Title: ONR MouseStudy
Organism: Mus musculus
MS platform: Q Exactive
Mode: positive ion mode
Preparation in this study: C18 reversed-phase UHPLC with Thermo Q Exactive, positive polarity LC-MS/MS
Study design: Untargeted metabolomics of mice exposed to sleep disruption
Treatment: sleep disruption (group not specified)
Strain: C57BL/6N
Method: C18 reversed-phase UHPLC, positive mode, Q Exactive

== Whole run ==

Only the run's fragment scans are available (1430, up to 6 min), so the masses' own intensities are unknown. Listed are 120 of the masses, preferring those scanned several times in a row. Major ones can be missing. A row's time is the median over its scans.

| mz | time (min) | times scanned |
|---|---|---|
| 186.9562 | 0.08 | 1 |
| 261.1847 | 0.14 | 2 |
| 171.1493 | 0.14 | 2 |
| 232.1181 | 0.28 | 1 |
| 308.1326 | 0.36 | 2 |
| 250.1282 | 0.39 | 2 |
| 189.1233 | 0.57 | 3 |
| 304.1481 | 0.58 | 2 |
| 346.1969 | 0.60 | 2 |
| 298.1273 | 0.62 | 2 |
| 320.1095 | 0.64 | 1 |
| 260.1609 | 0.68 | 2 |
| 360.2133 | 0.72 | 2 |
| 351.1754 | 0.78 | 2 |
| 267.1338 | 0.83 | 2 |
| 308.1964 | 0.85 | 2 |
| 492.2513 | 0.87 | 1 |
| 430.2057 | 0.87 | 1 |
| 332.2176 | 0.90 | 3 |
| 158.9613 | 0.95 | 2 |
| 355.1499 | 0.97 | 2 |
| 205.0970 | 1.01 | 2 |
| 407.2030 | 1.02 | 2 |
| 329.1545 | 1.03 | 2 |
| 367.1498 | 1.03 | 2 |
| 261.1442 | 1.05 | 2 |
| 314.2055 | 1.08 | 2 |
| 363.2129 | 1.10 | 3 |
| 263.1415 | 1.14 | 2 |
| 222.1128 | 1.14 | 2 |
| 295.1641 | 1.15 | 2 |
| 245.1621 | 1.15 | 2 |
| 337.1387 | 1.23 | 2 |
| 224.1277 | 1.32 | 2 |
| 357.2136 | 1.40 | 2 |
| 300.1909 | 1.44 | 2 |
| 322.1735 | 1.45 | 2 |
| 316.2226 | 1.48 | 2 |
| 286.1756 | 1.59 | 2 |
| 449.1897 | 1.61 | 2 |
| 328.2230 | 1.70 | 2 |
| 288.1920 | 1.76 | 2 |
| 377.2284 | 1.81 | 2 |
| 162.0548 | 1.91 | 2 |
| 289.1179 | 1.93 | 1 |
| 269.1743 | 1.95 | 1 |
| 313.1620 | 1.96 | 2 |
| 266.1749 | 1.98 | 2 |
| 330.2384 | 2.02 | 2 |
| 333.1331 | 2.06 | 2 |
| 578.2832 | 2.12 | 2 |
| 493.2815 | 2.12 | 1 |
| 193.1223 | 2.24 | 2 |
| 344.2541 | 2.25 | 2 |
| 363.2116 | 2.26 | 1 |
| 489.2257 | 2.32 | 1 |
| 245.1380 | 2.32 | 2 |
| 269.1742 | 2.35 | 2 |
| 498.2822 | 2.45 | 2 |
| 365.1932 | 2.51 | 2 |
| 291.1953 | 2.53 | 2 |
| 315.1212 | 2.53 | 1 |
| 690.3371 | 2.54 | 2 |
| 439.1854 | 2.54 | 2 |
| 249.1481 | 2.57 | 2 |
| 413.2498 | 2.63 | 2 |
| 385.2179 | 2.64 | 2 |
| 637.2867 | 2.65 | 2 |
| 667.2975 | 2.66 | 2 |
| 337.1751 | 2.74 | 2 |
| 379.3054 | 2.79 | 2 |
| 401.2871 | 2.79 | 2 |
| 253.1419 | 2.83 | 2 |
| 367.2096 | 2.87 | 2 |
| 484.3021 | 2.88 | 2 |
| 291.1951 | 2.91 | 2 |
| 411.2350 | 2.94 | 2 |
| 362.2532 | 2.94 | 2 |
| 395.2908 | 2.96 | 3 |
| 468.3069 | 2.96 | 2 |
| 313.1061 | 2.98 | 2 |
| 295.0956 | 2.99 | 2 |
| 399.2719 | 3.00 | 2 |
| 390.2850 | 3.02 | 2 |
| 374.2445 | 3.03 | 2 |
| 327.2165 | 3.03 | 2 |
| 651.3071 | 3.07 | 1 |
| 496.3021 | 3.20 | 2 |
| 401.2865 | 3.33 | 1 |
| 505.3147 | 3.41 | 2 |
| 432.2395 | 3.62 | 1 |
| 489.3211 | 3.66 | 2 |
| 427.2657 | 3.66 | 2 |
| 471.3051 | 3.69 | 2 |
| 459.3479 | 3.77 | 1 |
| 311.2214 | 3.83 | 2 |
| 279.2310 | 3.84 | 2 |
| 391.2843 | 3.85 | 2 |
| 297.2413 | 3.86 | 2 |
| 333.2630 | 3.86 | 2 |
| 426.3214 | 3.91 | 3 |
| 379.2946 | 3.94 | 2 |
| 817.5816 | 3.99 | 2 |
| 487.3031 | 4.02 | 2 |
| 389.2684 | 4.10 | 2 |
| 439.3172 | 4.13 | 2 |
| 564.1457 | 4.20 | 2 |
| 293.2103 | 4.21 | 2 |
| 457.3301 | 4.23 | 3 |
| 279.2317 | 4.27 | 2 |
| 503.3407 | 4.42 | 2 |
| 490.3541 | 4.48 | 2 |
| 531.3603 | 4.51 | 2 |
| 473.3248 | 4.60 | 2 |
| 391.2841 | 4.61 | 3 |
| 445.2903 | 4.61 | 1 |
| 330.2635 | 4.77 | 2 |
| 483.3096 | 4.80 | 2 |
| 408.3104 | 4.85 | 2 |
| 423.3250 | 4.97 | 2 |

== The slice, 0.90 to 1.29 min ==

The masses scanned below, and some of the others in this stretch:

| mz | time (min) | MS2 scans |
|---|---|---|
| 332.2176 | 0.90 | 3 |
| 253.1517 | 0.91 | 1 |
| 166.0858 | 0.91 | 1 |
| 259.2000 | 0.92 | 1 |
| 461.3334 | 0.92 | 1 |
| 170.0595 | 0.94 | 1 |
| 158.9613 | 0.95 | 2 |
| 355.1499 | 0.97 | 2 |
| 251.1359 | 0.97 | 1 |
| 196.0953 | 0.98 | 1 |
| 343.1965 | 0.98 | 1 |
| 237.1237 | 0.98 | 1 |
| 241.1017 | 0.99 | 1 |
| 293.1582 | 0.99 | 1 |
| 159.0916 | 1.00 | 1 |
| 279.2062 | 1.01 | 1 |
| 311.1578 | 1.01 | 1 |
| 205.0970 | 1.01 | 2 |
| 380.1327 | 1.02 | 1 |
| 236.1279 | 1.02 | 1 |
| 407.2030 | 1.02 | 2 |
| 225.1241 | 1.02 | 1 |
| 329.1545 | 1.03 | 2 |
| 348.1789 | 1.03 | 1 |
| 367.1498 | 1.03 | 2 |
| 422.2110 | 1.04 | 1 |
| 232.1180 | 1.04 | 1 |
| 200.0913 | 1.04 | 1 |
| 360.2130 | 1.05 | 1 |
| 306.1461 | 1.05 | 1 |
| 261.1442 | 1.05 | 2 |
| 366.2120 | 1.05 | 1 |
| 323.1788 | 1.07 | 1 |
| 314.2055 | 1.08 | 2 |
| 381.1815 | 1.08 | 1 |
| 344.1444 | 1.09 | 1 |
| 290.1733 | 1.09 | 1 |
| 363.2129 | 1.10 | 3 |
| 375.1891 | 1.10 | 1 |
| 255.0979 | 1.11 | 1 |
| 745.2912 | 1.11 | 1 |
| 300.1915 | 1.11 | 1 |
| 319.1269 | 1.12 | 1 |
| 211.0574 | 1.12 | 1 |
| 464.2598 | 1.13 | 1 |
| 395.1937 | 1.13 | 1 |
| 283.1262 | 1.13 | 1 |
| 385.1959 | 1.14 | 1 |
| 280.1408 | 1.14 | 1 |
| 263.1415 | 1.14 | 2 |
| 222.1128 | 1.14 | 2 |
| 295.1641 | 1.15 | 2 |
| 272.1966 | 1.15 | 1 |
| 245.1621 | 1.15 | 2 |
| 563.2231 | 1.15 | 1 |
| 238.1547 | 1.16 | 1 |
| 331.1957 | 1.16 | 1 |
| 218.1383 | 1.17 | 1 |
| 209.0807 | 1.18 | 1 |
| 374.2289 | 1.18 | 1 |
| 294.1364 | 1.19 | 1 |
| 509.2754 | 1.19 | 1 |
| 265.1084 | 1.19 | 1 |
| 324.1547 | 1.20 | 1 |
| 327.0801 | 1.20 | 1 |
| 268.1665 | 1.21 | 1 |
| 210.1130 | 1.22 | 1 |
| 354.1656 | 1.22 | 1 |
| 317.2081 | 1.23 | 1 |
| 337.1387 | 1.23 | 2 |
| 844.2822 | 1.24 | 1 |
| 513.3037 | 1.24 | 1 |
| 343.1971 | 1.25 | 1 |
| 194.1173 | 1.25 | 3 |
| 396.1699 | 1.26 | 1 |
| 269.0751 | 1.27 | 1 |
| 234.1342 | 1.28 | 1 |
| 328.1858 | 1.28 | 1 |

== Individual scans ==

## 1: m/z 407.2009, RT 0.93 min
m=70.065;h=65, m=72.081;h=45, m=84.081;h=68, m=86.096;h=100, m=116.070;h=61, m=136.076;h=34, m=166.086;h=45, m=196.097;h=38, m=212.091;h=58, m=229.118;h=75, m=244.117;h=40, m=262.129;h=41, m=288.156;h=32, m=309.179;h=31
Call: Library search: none. Candidate ion formulas, none certain: C17H31N2O9+ 0.51. Top candidate: [M+H]+ of C17H30N2O9. If C17H31N2O9+: fragments: 309.179 C16H25N2O4+, 262.129 C11H20NO6+, 244.117 C11H18NO5+, 229.118 C10H17N2O4+, 212.091 C10H14NO4+, 196.097 C10H14NO3+, 166.086 C9H12NO2+, 136.076 C8H10NO+, 116.070 C5H10NO2+, 86.096 C5H12N+, 84.081 C5H10N+, 72.081 C4H10N+, 70.065 C4H8N+.

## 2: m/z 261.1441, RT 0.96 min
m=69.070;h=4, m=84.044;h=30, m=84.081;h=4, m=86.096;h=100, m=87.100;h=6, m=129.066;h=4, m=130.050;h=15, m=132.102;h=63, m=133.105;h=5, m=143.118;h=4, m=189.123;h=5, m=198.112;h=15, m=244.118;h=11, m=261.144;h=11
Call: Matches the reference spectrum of gamma-Glutamylleucine. Formula C11H20N2O5, ion [M+H]+, structure CC(C)CC(N=C(O)CCC(N)C(=O)O)C(=O)O. Stereochemistry is not determined.
Annotated peaks: 84.044 = C4H6NO+ | 86.096 = C5H12N+ | 130.050 = C5H8NO3+ | 132.102 = C6H14NO2+ | 198.112 = C10H16NO3+ loss of CH5NO2 | 244.118 = C11H18NO5+ loss of NH3 | 261.144 = precursor

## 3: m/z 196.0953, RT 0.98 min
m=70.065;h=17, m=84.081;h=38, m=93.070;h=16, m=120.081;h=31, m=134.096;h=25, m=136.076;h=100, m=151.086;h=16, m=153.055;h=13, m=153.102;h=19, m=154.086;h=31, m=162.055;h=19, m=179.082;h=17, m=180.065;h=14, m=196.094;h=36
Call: Tentative composition C8H15NNaO3+. This spectrum alone may not be enough to confirm it.
Structure candidates for C8H15NO3 [M+Na]+, most likely first: N-acetyl-l-leucine, CC(=O)NC(CC(C)C)C(=O)O: 0.17 | N-Acetyl-allo-isoleucine, CCC(C)C(NC(C)=O)C(=O)O: 0.06 | other: 0.77
Annotated peaks: 70.065 = C4H8N+ | 84.081 = C5H10N+ | 93.070 = C7H9+ | 120.081 = C8H10N+ | 136.076 = C8H10NO+ | 154.086 = C8H12NO2+ | 196.094 = precursor

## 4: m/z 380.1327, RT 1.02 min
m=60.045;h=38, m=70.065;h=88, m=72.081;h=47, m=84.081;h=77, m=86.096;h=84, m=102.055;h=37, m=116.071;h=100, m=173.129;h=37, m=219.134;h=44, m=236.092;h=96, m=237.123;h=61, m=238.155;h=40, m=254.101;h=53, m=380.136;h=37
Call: Tentative composition C18H22NO8+. This scan alone may not settle the call.
Annotated peaks: 60.045 = C2H6NO+ | 70.065 = C4H8N+ | 72.081 = C4H10N+ | 84.081 = C5H10N+ | 86.096 = C5H12N+ | 102.055 = C4H8NO2+ | 116.071 = C5H10NO2+ | 236.092 = C12H14NO4+ | 254.101 = C12H16NO5+ | 380.136 = precursor

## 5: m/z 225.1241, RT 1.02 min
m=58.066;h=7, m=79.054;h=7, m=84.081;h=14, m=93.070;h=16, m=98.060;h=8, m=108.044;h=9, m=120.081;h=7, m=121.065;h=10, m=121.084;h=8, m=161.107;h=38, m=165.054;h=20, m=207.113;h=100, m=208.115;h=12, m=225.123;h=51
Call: Tentative composition C11H17N2O3+. This scan alone may not settle the call.
Annotated peaks: 58.066 = C3H8N+ | 79.054 = C6H7+ | 84.081 = C5H10N+ | 93.070 = C7H9+ | 98.060 = C5H8NO+ | 108.044 = C6H6NO+ | 120.081 = C8H10N+ | 121.065 = C8H9O+ | 161.107 = C10H13N2+ loss of CH2O2 + H2O | 165.054 = C9H9O3+ loss of C2H8N2 | 207.113 = C11H15N2O2+ loss of H2O | 225.123 = precursor

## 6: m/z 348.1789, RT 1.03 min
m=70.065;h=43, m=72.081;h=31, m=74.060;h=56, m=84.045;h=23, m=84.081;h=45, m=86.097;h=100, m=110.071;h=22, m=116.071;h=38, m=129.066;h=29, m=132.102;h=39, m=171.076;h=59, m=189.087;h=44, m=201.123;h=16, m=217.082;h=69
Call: [M+H]+ of C14H25N3O7; a weak lead is Thr-Asp-Ile, CCC(C)C(NC(=O)C(CC(=O)O)NC(=O)C(N)C(C)O)C(=O)O or something close to it.
Structure candidates for C14H25N3O7 [M+H]+, most likely first: Thr-Asp-Ile, CCC(C)C(NC(=O)C(CC(=O)O)NC(=O)C(N)C(C)O)C(=O)O: 0.29 | Thr-Asp-Leu, CC(C)CC(NC(=O)C(CC(=O)O)NC(=O)C(N)C(C)O)C(=O)O: 0.10 | other: 0.61
Annotated peaks: 70.065 = C4H8N+ | 72.081 = C4H10N+ | 74.060 = C3H8NO+ | 84.045 = C4H6NO+ | 84.081 = C5H10N+ | 86.097 = C5H12N+ | 110.071 = C5H8N3+ | 116.071 = C5H10NO2+ | 129.066 = C5H9N2O2+ | 132.102 = C6H14NO2+ | 171.076 = C7H11N2O3+ | 189.087 = C7H13N2O4+ | 201.123 = C9H17N2O3+ | 217.082 = C8H13N2O5+

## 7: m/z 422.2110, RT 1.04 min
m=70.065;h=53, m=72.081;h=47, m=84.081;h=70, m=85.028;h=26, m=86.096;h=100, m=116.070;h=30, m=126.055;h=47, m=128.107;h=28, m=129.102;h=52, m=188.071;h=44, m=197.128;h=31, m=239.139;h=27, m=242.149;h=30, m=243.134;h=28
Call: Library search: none. Candidate ion formulas, none certain: C21H32N3O4S+ 0.18. Neutral losses: C6H12O6 to 242.149. Small ions: 116.070 C5H10NO2+, 86.096 C5H12N+, 85.028 C4H5O2+, 84.081 C5H10N+, 72.081 C4H10N+, 70.065 C4H8N+. Often a marker: 86.096 (leucine or isoleucine immonium), 84.081 (lysine or pipecolate immonium), 70.065 (proline immonium); isomers are possible.

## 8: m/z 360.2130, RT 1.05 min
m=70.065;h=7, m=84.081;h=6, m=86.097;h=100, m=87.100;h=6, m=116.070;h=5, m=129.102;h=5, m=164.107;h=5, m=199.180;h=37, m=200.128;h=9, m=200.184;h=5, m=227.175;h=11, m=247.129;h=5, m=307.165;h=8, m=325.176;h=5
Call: [M+H]+ of C16H29N3O6; a weak lead is Leu-Leu-Asp, CC(C)CC(N)C(=O)NC(CC(C)C)C(=O)NC(CC(=O)O)C(=O)O or something close to it.
Structure candidates for C16H29N3O6 [M+H]+, most likely first: Leu-Leu-Asp, CC(C)CC(N)C(=O)NC(CC(C)C)C(=O)NC(CC(=O)O)C(=O)O: 0.30 | Leu-Ile-Asp, CCC(C)C(NC(=O)C(N)CC(C)C)C(=O)NC(CC(=O)O)C(=O)O: 0.07 | Ile-Leu-Asp, CCC(C)C(N)C(=O)NC(CC(C)C)C(=O)NC(CC(=O)O)C(=O)O: 0.05 | Ile-Ile-Asp, CCC(C)C(N)C(=O)NC(C(=O)NC(CC(=O)O)C(=O)O)C(C)CC: 0.05 | other: 0.53
Annotated peaks: 70.065 = C4H8N+ | 84.081 = C5H10N+ | 86.097 = C5H12N+ | 116.070 = C5H10NO2+ | 129.102 = C6H13N2O+ | 164.107 = C10H14NO+ | 199.180 = C11H23N2O+ | 200.128 = C10H18NO3+ | 227.175 = C12H23N2O2+ | 247.129 = C10H19N2O5+ | 307.165 = C16H23N2O4+ loss of 2 H2O + NH3 | 325.176 = C16H25N2O5+ loss of H2O + NH3

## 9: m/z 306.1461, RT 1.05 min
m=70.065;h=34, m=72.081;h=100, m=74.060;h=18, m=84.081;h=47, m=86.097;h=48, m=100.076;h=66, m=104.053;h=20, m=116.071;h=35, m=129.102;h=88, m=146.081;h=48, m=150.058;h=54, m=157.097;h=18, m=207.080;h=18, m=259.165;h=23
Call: Tentative composition C15H20N3O4+. This ion alone may not settle the call.
Annotated peaks: 70.065 = C4H8N+ | 72.081 = C4H10N+ | 74.060 = C3H8NO+ | 84.081 = C5H10N+ | 86.097 = C5H12N+ | 100.076 = C5H10NO+ | 116.071 = C5H10NO2+ | 129.102 = C6H13N2O+ | 146.081 = C6H12NO3+ | 157.097 = C7H13N2O2+ | 207.080 = C13H9N3+•

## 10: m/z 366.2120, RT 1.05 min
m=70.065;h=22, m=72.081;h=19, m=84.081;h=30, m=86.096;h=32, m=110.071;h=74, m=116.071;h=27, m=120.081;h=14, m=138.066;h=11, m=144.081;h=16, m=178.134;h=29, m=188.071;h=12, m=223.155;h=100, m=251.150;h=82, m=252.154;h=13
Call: Likely formula C17H27N5O4 ([M+H]+, ion C17H28N5O4+).
Structure candidates for C17H27N5O4 [M+H]+, most likely first: CCC(C)C(NC(=O)C(N)Cc1cnc[nH]1)C(=O)N1CCCC1C(=O)O: 0.17 | CC(C)CC(NC(=O)C(N)Cc1cnc[nH]1)C(=O)N1CCCC1C(=O)O: 0.16 | other: 0.67
Annotated peaks: 70.065 = C4H8N+ | 72.081 = C4H10N+ | 84.081 = C5H10N+ | 86.096 = C5H12N+ | 110.071 = C5H8N3+ | 116.071 = C5H10NO2+ | 120.081 = C8H10N+ | 138.066 = C6H8N3O+ | 144.081 = C10H10N+ | 178.134 = C10H16N3+ | 188.071 = C11H10NO2+ | 223.155 = C11H19N4O+ | 251.150 = C12H19N4O2+

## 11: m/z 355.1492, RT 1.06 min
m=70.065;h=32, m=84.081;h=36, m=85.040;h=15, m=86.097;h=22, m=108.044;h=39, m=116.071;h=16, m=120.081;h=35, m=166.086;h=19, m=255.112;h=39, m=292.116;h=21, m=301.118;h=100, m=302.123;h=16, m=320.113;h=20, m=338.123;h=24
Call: Likely formula C16H22N2O7 ([M+H]+, ion C16H23N2O7+). This scan alone may not settle the call.
Annotated peaks: 70.065 = C4H8N+ | 84.081 = C5H10N+ | 85.040 = C3H5N2O+ | 86.097 = C5H12N+ | 108.044 = C6H6NO+ | 116.071 = C5H10NO2+ | 120.081 = C8H10N+ | 166.086 = C9H12NO2+ | 255.112 = C15H15N2O2+ | 301.118 = C16H17N2O4+ loss of 3 H2O | 320.113 = C16H18NO6+ loss of H2O + NH3 | 338.123 = C16H20NO7+ loss of NH3

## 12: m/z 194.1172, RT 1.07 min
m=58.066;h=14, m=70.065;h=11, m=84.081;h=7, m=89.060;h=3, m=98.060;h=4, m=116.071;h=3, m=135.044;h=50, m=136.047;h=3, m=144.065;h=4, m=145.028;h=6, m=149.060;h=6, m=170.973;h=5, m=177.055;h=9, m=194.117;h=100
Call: Likely formula C11H15NO2 ([M+H]+, ion C11H16NO2+).
Annotated peaks: 58.066 = C3H8N+ | 70.065 = C4H8N+ | 84.081 = C5H10N+ | 98.060 = C5H8NO+ loss of C6H8O | 116.071 = C5H10NO2+ loss of C6H6 | 135.044 = C8H7O2+ loss of C3H9N | 149.060 = C9H9O2+ loss of C2H7N | 194.117 = precursor

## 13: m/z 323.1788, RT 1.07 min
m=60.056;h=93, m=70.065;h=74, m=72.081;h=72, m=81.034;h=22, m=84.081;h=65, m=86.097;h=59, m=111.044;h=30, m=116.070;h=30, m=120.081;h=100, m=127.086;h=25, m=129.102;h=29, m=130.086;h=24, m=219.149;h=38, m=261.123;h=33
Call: Tentative composition C13H27N2O7+. This ion alone may not settle the call.
Annotated peaks: 70.065 = C4H8N+ | 72.081 = C4H10N+ | 81.034 = C5H5O+ | 84.081 = C5H10N+ | 86.097 = C5H12N+ | 111.044 = C6H7O2+ | 116.070 = C5H10NO2+ | 120.081 = C8H10N+ | 127.086 = C6H11N2O+ | 129.102 = C6H13N2O+ | 130.086 = C6H12NO2+

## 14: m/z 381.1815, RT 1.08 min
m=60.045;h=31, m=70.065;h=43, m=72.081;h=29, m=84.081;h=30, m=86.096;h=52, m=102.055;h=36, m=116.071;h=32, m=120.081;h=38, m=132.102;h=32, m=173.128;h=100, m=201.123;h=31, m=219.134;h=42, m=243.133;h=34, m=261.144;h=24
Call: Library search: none. Candidate ion formulas, none certain: C22H25N2O4+ 0.28. Small ions: 120.081 C8H10N+, 116.071 C5H10NO2+, 102.055 C4H8NO2+, 86.096 C5H12N+, 84.081 C5H10N+, 72.081 C4H10N+, 70.065 C4H8N+, 60.045 C2H6NO+. Often a marker: 120.081 (phenylalanine immonium), 86.096 (leucine or isoleucine immonium), 84.081 (lysine or pipecolate immonium); isomers are possible.

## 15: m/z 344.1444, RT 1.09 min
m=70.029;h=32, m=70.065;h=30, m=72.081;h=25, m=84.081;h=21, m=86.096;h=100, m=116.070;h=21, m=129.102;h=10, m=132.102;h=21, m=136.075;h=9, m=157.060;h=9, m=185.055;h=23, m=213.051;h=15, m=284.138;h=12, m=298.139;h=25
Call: Likely formula C14H21N3O7 ([M+H]+, ion C14H22N3O7+). This scan alone may not settle the call.
Annotated peaks: 70.029 = C3H4NO+ | 70.065 = C4H8N+ | 72.081 = C4H10N+ | 84.081 = C5H10N+ | 86.096 = C5H12N+ | 116.070 = C5H10NO2+ | 129.102 = C6H13N2O+ | 132.102 = C6H14NO2+ | 136.075 = C8H10NO+ | 157.060 = C6H9N2O3+ | 185.055 = C7H9N2O4+ | 213.051 = C8H9N2O5+ | 284.138 = C13H20N2O5+• | 298.139 = C13H20N3O5+ loss of CH2O2

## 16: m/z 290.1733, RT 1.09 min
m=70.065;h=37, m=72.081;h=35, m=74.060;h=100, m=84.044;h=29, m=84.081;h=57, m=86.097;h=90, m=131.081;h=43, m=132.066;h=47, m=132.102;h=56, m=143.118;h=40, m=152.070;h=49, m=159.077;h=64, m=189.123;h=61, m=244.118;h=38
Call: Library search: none. No formula scored well. Small ions: 132.102 C6H14NO2+, 132.066 C5H10NO3+, 86.097 C5H12N+, 84.081 C5H10N+, 84.044 C4H6NO+, 74.060 C3H8NO+, 72.081 C4H10N+, 70.065 C4H8N+. Often a marker: 86.097 (leucine or isoleucine immonium), 84.081 (lysine or pipecolate immonium), 84.044 (glutamate or glutamine fragment); isomers are possible.

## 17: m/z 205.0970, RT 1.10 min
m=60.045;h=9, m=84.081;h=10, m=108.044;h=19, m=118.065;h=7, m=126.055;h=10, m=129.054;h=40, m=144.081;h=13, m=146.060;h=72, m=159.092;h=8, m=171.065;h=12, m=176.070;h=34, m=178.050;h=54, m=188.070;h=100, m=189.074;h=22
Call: Likely Tryptophan, NC(Cc1c[nH]c2ccccc12)C(=O)O (C11H12N2O2, [M+H]+). Class: Indoles and derivatives.
Structure candidates for C11H12N2O2 [M+H]+, most likely first: Tryptophan, NC(Cc1c[nH]c2ccccc12)C(=O)O: 0.84 | other: 0.16
Annotated peaks: 60.045 = C2H6NO+ | 84.081 = C5H10N+ | 108.044 = C6H6NO+ loss of C5H7NO | 118.065 = C8H8N+ (*c1c[nH]c2ccccc12) | 126.055 = C6H8NO2+ loss of C5H5N | 144.081 = C10H10N+ loss of CH3NO2 | 146.060 = C9H8NO+ loss of C2H5NO | 159.092 = C10H11N2+ tryptophan immonium | 176.070 = C10H10NO2+ loss of CH3N | 188.070 = C11H10NO2+ loss of NH3

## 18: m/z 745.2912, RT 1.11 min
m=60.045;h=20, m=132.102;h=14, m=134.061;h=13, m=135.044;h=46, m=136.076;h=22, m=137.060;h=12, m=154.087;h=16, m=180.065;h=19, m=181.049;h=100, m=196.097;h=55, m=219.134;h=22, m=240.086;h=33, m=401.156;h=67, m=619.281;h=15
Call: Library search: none. No formula scored well. Small ions: 154.087 C8H12NO2+, 132.102 C6H14NO2+, 60.045 C2H6NO+.

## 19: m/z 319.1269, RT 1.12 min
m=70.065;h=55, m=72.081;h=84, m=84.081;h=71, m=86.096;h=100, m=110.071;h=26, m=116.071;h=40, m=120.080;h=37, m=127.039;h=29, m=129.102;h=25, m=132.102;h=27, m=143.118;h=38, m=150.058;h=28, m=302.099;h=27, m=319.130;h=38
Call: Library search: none. Candidate ion formulas, none certain: C16H19N2O5+ 0.58. Top candidate: [M+H]+ of C16H18N2O5. If C16H19N2O5+: assigned ions: 132.102 C6H14NO2+, 129.102 C6H13N2O+, 127.039 C6H7O3+, 120.080 C8H10N+, 116.071 C5H10NO2+, 86.096 C5H12N+, 84.081 C5H10N+, 72.081 C4H10N+, 70.065 C4H8N+.

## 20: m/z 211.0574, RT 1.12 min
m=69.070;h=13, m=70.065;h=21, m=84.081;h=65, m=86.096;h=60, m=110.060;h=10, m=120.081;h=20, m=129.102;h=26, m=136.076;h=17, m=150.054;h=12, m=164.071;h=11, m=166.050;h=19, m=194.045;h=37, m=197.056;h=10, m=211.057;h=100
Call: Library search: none. No formula scored well. Small ions: 69.070 C5H9+.

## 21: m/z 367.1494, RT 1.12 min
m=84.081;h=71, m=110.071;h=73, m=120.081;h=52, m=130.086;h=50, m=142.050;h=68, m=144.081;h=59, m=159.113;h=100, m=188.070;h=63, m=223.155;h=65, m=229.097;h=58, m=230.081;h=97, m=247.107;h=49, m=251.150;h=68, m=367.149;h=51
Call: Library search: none. No formula scored well. Small ions: 144.081 C10H10N+, 142.050 C6H8NO3+, 120.081 C8H10N+, 110.071 C5H8N3+, 84.081 C5H10N+. Often a marker: 120.081 (phenylalanine immonium), 110.071 (histidine immonium), 84.081 (lysine or pipecolate immonium); isomers are possible.

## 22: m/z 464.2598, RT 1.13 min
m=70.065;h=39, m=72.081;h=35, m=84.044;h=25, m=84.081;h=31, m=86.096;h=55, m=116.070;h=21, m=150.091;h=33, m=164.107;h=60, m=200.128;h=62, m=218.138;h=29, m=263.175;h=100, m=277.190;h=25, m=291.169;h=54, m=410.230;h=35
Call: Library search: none. No formula scored well. Neutral losses: 3 H2O to 410.230. Small ions: 116.070 C5H10NO2+, 86.096 C5H12N+, 84.081 C5H10N+, 84.044 C4H6NO+, 72.081 C4H10N+, 70.065 C4H8N+. Often a marker: 86.096 (leucine or isoleucine immonium), 84.081 (lysine or pipecolate immonium), 84.044 (glutamate or glutamine fragment); isomers are possible.

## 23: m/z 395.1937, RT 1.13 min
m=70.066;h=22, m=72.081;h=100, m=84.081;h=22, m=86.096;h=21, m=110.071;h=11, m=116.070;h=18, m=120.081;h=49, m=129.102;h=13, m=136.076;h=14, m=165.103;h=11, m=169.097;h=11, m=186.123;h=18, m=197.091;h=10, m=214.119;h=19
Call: [M+H]+ of C18H26N4O6; a weak lead is Val-Asn-Tyr, CC(C)C(N)C(=O)NC(CC(N)=O)C(=O)NC(Cc1ccc(O)cc1)C(=O)O or something close to it.
Structure candidates for C18H26N4O6 [M+H]+, most likely first: Val-Asn-Tyr, CC(C)C(N)C(=O)NC(CC(N)=O)C(=O)NC(Cc1ccc(O)cc1)C(=O)O: 0.32 | other: 0.68
Annotated peaks: 70.066 = C4H8N+ | 72.081 = C4H10N+ | 84.081 = C5H10N+ | 86.096 = C5H12N+ | 110.071 = C5H8N3+ | 116.070 = C5H10NO2+ | 120.081 = C8H10N+ | 129.102 = C6H13N2O+ | 136.076 = C8H10NO+ | 165.103 = C9H13N2O+ | 169.097 = C8H13N2O2+ | 186.123 = C8H16N3O2+ | 197.091 = C9H13N2O3+ | 214.119 = C9H16N3O3+

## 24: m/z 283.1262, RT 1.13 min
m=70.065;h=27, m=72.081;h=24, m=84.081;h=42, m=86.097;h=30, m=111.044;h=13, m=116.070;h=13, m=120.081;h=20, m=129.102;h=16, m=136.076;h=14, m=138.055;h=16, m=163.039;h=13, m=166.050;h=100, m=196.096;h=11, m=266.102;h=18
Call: Elutes with scan 2, and together they fit one molecule, C11H20N2O5, as [M+H]+ there and [M+Na]+ here. [M+Na]+ of C11H20N2O5; probably gamma-Glutamylleucine, CC(C)CC(NC(=O)CCC(N)C(=O)O)C(=O)O or a near isomer. Class: Carboxylic acids and derivatives. This ion alone may not settle the call.
Annotated peaks: 70.065 = C4H8N+ | 72.081 = C4H10N+ | 84.081 = C5H10N+ | 86.097 = C5H12N+ | 111.044 = C6H7O2+ | 116.070 = C5H10NO2+ | 120.081 = C8H10N+ | 129.102 = C6H13N2O+ | 136.076 = C8H10NO+ | 138.055 = C7H8NO2+ | 163.039 = C9H7O3+ | 166.050 = C8H8NO3+ | 196.096 = C10H14NO3+

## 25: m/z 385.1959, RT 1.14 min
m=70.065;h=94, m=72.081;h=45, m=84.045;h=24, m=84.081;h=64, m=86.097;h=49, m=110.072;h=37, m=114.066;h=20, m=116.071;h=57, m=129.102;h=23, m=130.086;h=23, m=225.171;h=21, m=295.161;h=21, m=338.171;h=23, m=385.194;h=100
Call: Tentative composition C16H30N2NaO7+. This ion alone may not settle the call.
Annotated peaks: 70.065 = C4H8N+ | 72.081 = C4H10N+ | 84.045 = C4H6NO+ | 84.081 = C5H10N+ | 86.097 = C5H12N+ | 116.071 = C5H10NO2+ | 129.102 = C6H13N2O+ | 130.086 = C6H12NO2+ | 295.161 = C13H24N2NaO4+ loss of C3H6O3 | 385.194 = precursor

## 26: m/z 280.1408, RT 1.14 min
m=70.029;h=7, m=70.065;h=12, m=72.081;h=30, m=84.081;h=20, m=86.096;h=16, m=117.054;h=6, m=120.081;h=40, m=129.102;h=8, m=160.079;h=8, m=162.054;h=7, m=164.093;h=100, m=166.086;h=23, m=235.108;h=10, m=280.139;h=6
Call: Tentative composition C12H18N5O3+.
Structure candidates for C12H17N5O3 [M+H]+, most likely first: CN(C)c1ncnc2c1ncn2C1CC(O)C(CO)O1: 0.08 | N6-Ethyl-deoxyadenosine, CCNc1ncnc2c1ncn2C1CC(O)C(CO)O1: 0.04 | other: 0.88
Annotated peaks: 70.029 = C3H4NO+ | 70.065 = C4H8N+ | 72.081 = C4H10N+ | 84.081 = C5H10N+ | 86.096 = C5H12N+ | 117.054 = C5H9O3+ | 120.081 = C8H10N+ | 129.102 = C6H13N2O+ | 162.054 = C9H8NO2+ | 164.093 = C7H10N5+ | 166.086 = C9H12NO2+ | 280.139 = precursor

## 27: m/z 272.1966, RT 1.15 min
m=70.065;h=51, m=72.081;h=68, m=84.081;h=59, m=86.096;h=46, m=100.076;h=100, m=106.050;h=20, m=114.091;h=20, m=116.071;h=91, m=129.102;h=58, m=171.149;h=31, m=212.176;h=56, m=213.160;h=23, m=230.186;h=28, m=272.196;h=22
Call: Tentatively N-[4-[3-acetamidopropyl(acetyl)amino]butyl]acetamide, CC(=O)NCCCCN(CCCNC(C)=O)C(C)=O (C13H25N3O3, [M+H]+).
Structure candidates for C13H25N3O3 [M+H]+, most likely first: N-[4-[3-acetamidopropyl(acetyl)amino]butyl]acetamide, CC(=O)NCCCCN(CCCNC(C)=O)C(C)=O: 0.52 | other: 0.48
Annotated peaks: 70.065 = C4H8N+ | 72.081 = C4H10N+ | 84.081 = C5H10N+ | 86.096 = C5H12N+ | 100.076 = C5H10NO+ | 106.050 = C3H8NO3+ | 114.091 = C6H12NO+ | 116.071 = C5H10NO2+ | 129.102 = C6H13N2O+ | 171.149 = C9H19N2O+ | 212.176 = C11H22N3O+ loss of C2H4O2 | 213.160 = C11H21N2O2+ loss of C2H5NO | 230.186 = C11H24N3O2+ loss of C2H2O | 272.196 = precursor

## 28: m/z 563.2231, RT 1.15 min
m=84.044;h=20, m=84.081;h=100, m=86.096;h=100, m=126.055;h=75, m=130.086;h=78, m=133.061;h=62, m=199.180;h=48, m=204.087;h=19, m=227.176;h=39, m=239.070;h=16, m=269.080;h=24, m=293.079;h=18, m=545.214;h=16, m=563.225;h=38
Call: Tentative composition C27H35N2O11+. This scan alone may not settle the call.
Annotated peaks: 84.044 = C4H6NO+ | 84.081 = C5H10N+ | 86.096 = C5H12N+ | 126.055 = C6H8NO2+ | 130.086 = C6H12NO2+ | 133.061 = C4H9N2O3+ | 199.180 = C11H23N2O+ | 204.087 = C8H14NO5+ | 227.176 = C12H23N2O2+ | 239.070 = C15H11O3+ | 269.080 = C16H13O4+ | 293.079 = C18H13O4+ | 545.214 = C27H33N2O10+ loss of H2O | 563.225 = precursor

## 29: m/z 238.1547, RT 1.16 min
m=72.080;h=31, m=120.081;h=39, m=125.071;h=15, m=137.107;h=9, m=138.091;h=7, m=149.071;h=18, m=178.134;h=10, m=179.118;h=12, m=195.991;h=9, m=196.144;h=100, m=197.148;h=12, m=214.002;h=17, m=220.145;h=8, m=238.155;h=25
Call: Likely formula C12H19N3O2 ([M+H]+, ion C12H20N3O2+).
Annotated peaks: 72.080 = C4H10N+ | 120.081 = C8H10N+ | 125.071 = C6H9N2O+ | 137.107 = C8H13N2+ | 138.091 = C8H12NO+ | 149.071 = C8H9N2O+ loss of C4H11NO | 178.134 = C10H16N3+ loss of C2H4O2 | 179.118 = C10H15N2O+ loss of C2H5NO | 196.144 = C10H18N3O+ loss of C2H2O | 220.145 = C12H18N3O+ loss of H2O | 238.155 = precursor

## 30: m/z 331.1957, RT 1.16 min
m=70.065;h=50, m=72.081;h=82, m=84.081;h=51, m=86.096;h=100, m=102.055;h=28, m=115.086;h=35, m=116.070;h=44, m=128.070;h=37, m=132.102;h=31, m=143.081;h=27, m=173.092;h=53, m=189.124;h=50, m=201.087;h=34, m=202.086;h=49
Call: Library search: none. No formula scored well. Small ions: 143.081 C6H11N2O2+, 116.070 C5H10NO2+, 115.086 C5H11N2O+, 102.055 C4H8NO2+, 86.096 C5H12N+, 84.081 C5H10N+, 72.081 C4H10N+, 70.065 C4H8N+. Often a marker: 86.096 (leucine or isoleucine immonium), 84.081 (lysine or pipecolate immonium), 70.065 (proline immonium); isomers are possible.

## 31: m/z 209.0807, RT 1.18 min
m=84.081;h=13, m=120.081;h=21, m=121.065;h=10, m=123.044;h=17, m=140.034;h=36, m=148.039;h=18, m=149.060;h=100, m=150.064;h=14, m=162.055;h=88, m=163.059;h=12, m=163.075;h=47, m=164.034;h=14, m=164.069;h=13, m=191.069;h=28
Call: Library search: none. No formula scored well. Neutral losses: CH2O2 to 163.075, C2H4O2 to 149.060. Small ions: 140.034 C6H6NO3+.

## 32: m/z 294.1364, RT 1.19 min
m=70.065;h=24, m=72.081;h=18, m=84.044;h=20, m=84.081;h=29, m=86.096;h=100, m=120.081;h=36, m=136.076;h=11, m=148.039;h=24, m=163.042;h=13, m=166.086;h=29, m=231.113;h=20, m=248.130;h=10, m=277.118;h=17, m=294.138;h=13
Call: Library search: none. Candidate ion formulas, none certain: C12H24NO5S+ 0.52. Top candidate: [M+H]+ of C12H23NO5S. If C12H24NO5S+: peaks explained: 166.086 C9H12NO2+, 163.042 C6H11O3S+, 148.039 C8H6NO2+, 136.076 C8H10NO+, 120.081 C8H10N+, 86.096 C5H12N+, 84.081 C5H10N+, 84.044 C4H6NO+, 72.081 C4H10N+, 70.065 C4H8N+. Neutral losses: CH2O2 to 248.130.

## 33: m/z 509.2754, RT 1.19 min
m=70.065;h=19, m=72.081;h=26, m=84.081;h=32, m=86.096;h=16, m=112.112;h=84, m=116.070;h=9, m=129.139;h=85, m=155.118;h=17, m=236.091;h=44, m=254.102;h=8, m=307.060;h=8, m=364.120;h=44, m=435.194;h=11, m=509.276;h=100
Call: Likely formula C28H36N4O5 ([M+H]+, ion C28H37N4O5+). This scan alone may not settle the call.
Annotated peaks: 70.065 = C4H8N+ | 72.081 = C4H10N+ | 84.081 = C5H10N+ | 86.096 = C5H12N+ | 112.112 = C7H14N+ | 116.070 = C5H10NO2+ | 129.139 = C7H17N2+ | 155.118 = C8H15N2O+ | 236.091 = C12H14NO4+ | 254.102 = C12H16NO5+ | 307.060 = C18H11O5+ | 364.120 = C21H18NO5+ | 435.194 = C25H27N2O5+ loss of C3H10N2 | 509.276 = precursor

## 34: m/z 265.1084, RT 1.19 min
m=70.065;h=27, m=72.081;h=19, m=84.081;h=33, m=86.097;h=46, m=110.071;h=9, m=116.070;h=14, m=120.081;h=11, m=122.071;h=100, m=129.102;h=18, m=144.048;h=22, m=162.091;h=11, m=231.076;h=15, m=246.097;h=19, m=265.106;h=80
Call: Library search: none. Candidate ion formulas, none certain: C15H13N4O+ 0.72. Top candidate: [M+H]+ of C15H12N4O. If C15H13N4O+: fragment formulas: 122.071 C6H8N3+, 110.071 C5H8N3+.

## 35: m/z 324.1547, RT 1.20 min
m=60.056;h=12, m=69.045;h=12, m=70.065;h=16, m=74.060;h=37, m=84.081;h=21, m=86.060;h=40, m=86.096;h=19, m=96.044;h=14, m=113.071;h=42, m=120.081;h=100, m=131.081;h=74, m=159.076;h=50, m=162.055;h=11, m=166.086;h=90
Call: [M+H]+ of C15H21N3O5; a weak lead is Gly-Thr-Phe, CC(O)C(NC(=O)CN)C(=O)NC(Cc1ccccc1)C(=O)O or something close to it.
Annotated peaks: 69.045 = C3H5N2+ | 70.065 = C4H8N+ | 74.060 = C3H8NO+ | 84.081 = C5H10N+ | 86.060 = C4H8NO+ | 86.096 = C5H12N+ | 96.044 = C5H6NO+ | 113.071 = C5H9N2O+ | 120.081 = C8H10N+ | 131.081 = C5H11N2O2+ | 159.076 = C6H11N2O3+ | 162.055 = C9H8NO2+ | 166.086 = C9H12NO2+

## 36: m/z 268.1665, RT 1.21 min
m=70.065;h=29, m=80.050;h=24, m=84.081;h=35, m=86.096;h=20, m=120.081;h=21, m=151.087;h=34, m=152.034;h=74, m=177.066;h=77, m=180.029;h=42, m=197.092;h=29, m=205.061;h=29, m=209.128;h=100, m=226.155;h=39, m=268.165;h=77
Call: Tentative composition C13H22N3O3+.
Annotated peaks: 70.065 = C4H8N+ | 80.050 = C5H6N+ | 84.081 = C5H10N+ | 86.096 = C5H12N+ | 120.081 = C8H10N+ | 151.087 = C8H11N2O+ | 152.034 = C7H6NO3+ | 197.092 = C9H13N2O3+ loss of C4H9N | 209.128 = C11H17N2O2+ loss of C2H5NO | 226.155 = C11H20N3O2+ loss of C2H2O | 268.165 = precursor

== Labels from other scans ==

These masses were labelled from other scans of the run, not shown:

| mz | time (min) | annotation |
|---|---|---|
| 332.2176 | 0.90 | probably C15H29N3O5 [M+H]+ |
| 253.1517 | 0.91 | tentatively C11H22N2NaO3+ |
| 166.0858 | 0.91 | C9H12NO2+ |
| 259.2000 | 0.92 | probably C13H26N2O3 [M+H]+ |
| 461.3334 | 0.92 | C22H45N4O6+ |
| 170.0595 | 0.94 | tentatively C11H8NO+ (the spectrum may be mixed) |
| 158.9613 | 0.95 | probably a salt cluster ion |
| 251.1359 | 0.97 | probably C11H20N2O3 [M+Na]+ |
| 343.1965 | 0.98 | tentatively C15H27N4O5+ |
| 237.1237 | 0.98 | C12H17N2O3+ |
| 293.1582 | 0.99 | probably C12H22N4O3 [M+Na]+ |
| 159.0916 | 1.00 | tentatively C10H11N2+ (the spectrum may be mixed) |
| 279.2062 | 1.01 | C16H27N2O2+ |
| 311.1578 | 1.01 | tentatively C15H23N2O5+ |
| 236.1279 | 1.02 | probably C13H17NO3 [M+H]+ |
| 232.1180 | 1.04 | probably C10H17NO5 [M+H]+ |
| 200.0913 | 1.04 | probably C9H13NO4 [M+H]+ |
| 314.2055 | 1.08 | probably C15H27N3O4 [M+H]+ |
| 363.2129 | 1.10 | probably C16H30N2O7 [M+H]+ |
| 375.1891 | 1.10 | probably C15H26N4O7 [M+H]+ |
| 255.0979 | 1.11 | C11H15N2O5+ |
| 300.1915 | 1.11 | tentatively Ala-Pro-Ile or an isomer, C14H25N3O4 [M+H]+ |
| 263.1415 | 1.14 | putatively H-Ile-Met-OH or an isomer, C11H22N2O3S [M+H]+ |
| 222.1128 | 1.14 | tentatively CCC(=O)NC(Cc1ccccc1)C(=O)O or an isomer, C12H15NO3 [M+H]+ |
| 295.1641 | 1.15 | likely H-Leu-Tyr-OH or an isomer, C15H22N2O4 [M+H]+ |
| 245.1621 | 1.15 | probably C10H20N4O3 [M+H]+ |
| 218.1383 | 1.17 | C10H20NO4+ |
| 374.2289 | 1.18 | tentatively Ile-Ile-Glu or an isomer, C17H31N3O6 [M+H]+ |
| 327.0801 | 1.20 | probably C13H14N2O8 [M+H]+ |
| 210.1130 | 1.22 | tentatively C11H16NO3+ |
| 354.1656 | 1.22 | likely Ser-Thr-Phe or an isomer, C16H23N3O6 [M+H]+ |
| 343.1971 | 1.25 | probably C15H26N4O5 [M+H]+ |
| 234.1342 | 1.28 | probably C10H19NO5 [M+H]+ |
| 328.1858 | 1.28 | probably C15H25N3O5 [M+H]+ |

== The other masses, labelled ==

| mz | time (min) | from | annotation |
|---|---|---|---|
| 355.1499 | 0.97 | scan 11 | probably C16H22N2O7 [M+H]+ |
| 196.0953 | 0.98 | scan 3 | tentatively C8H15NNaO3+ |
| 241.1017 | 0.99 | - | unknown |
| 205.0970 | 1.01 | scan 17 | likely Tryptophan, C11H12N2O2 [M+H]+ |
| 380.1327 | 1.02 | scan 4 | tentatively C18H22NO8+ |
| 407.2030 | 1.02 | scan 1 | unknown |
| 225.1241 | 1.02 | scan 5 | tentatively C11H17N2O3+ |
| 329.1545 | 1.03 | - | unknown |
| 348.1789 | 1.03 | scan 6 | tentatively Thr-Asp-Ile or an isomer, C14H25N3O7 [M+H]+ |
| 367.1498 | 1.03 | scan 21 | unknown |
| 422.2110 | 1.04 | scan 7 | unknown |
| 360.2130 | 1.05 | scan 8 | tentatively Leu-Leu-Asp or an isomer, C16H29N3O6 [M+H]+ |
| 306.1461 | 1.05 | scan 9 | tentatively C15H20N3O4+ |
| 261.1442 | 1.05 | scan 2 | putatively gamma-Glutamylleucine or an isomer, C11H20N2O5 [M+H]+ |
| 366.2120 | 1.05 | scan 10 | probably C17H27N5O4 [M+H]+ |
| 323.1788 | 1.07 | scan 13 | tentatively C13H27N2O7+ |
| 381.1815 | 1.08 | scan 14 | unknown |
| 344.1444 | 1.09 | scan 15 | probably C14H21N3O7 [M+H]+ |
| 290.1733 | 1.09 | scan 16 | unknown |
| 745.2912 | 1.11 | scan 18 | unknown |
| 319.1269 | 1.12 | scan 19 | unknown |
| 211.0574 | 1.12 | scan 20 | unknown |
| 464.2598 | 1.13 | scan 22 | unknown |
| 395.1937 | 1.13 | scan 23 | tentatively Val-Asn-Tyr or an isomer, C18H26N4O6 [M+H]+ |
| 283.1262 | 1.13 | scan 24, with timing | probably [M+Na]+ of the molecule that gives 261.1442 (putatively gamma-Glutamylleucine or an isomer) |
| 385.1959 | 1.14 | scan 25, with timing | probably [M+Na]+ of the molecule that gives 363.2129 (C16H30N2O7) |
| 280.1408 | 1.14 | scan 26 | tentatively C12H18N5O3+ |
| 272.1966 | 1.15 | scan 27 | tentatively N-[4-[3-acetamidopropyl(acetyl)amino]butyl]acetamide, C13H25N3O3 [M+H]+ |
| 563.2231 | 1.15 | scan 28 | tentatively C27H35N2O11+ |
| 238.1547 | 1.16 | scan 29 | probably C12H19N3O2 [M+H]+ |
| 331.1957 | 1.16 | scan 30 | unknown |
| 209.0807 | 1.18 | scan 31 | unknown |
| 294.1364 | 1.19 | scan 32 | unknown |
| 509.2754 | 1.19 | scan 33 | probably C28H36N4O5 [M+H]+ |
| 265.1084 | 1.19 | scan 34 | unknown |
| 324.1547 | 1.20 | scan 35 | tentatively Gly-Thr-Phe or an isomer, C15H21N3O5 [M+H]+ |
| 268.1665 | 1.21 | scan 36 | tentatively C13H22N3O3+ |
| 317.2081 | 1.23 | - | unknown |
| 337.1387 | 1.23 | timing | probably [M+H-NH3]+ of the molecule that gives 354.1656 (likely Ser-Thr-Phe or an isomer) |
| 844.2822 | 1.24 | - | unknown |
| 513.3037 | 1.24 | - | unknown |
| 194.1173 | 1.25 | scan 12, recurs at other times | probably C11H15NO2 [M+H]+ (perhaps background, or a peak's tail) |
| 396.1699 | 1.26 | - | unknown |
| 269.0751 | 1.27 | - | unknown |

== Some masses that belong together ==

- At 1.05 min, 2 masses probably come from one molecule, putatively gamma-Glutamylleucine or an isomer (C11H20N2O5): 261.1442 [M+H]+ and 283.1262 [M+Na]+.
- At 1.10 min, 2 masses probably come from one molecule, C16H30N2O7: 363.2129 [M+H]+ and 385.1959 [M+Na]+.
- At 1.22 min, 2 masses probably come from one molecule, likely Ser-Thr-Phe or an isomer (C16H23N3O6): 354.1656 [M+H]+ and 337.1387 [M+H-NH3]+.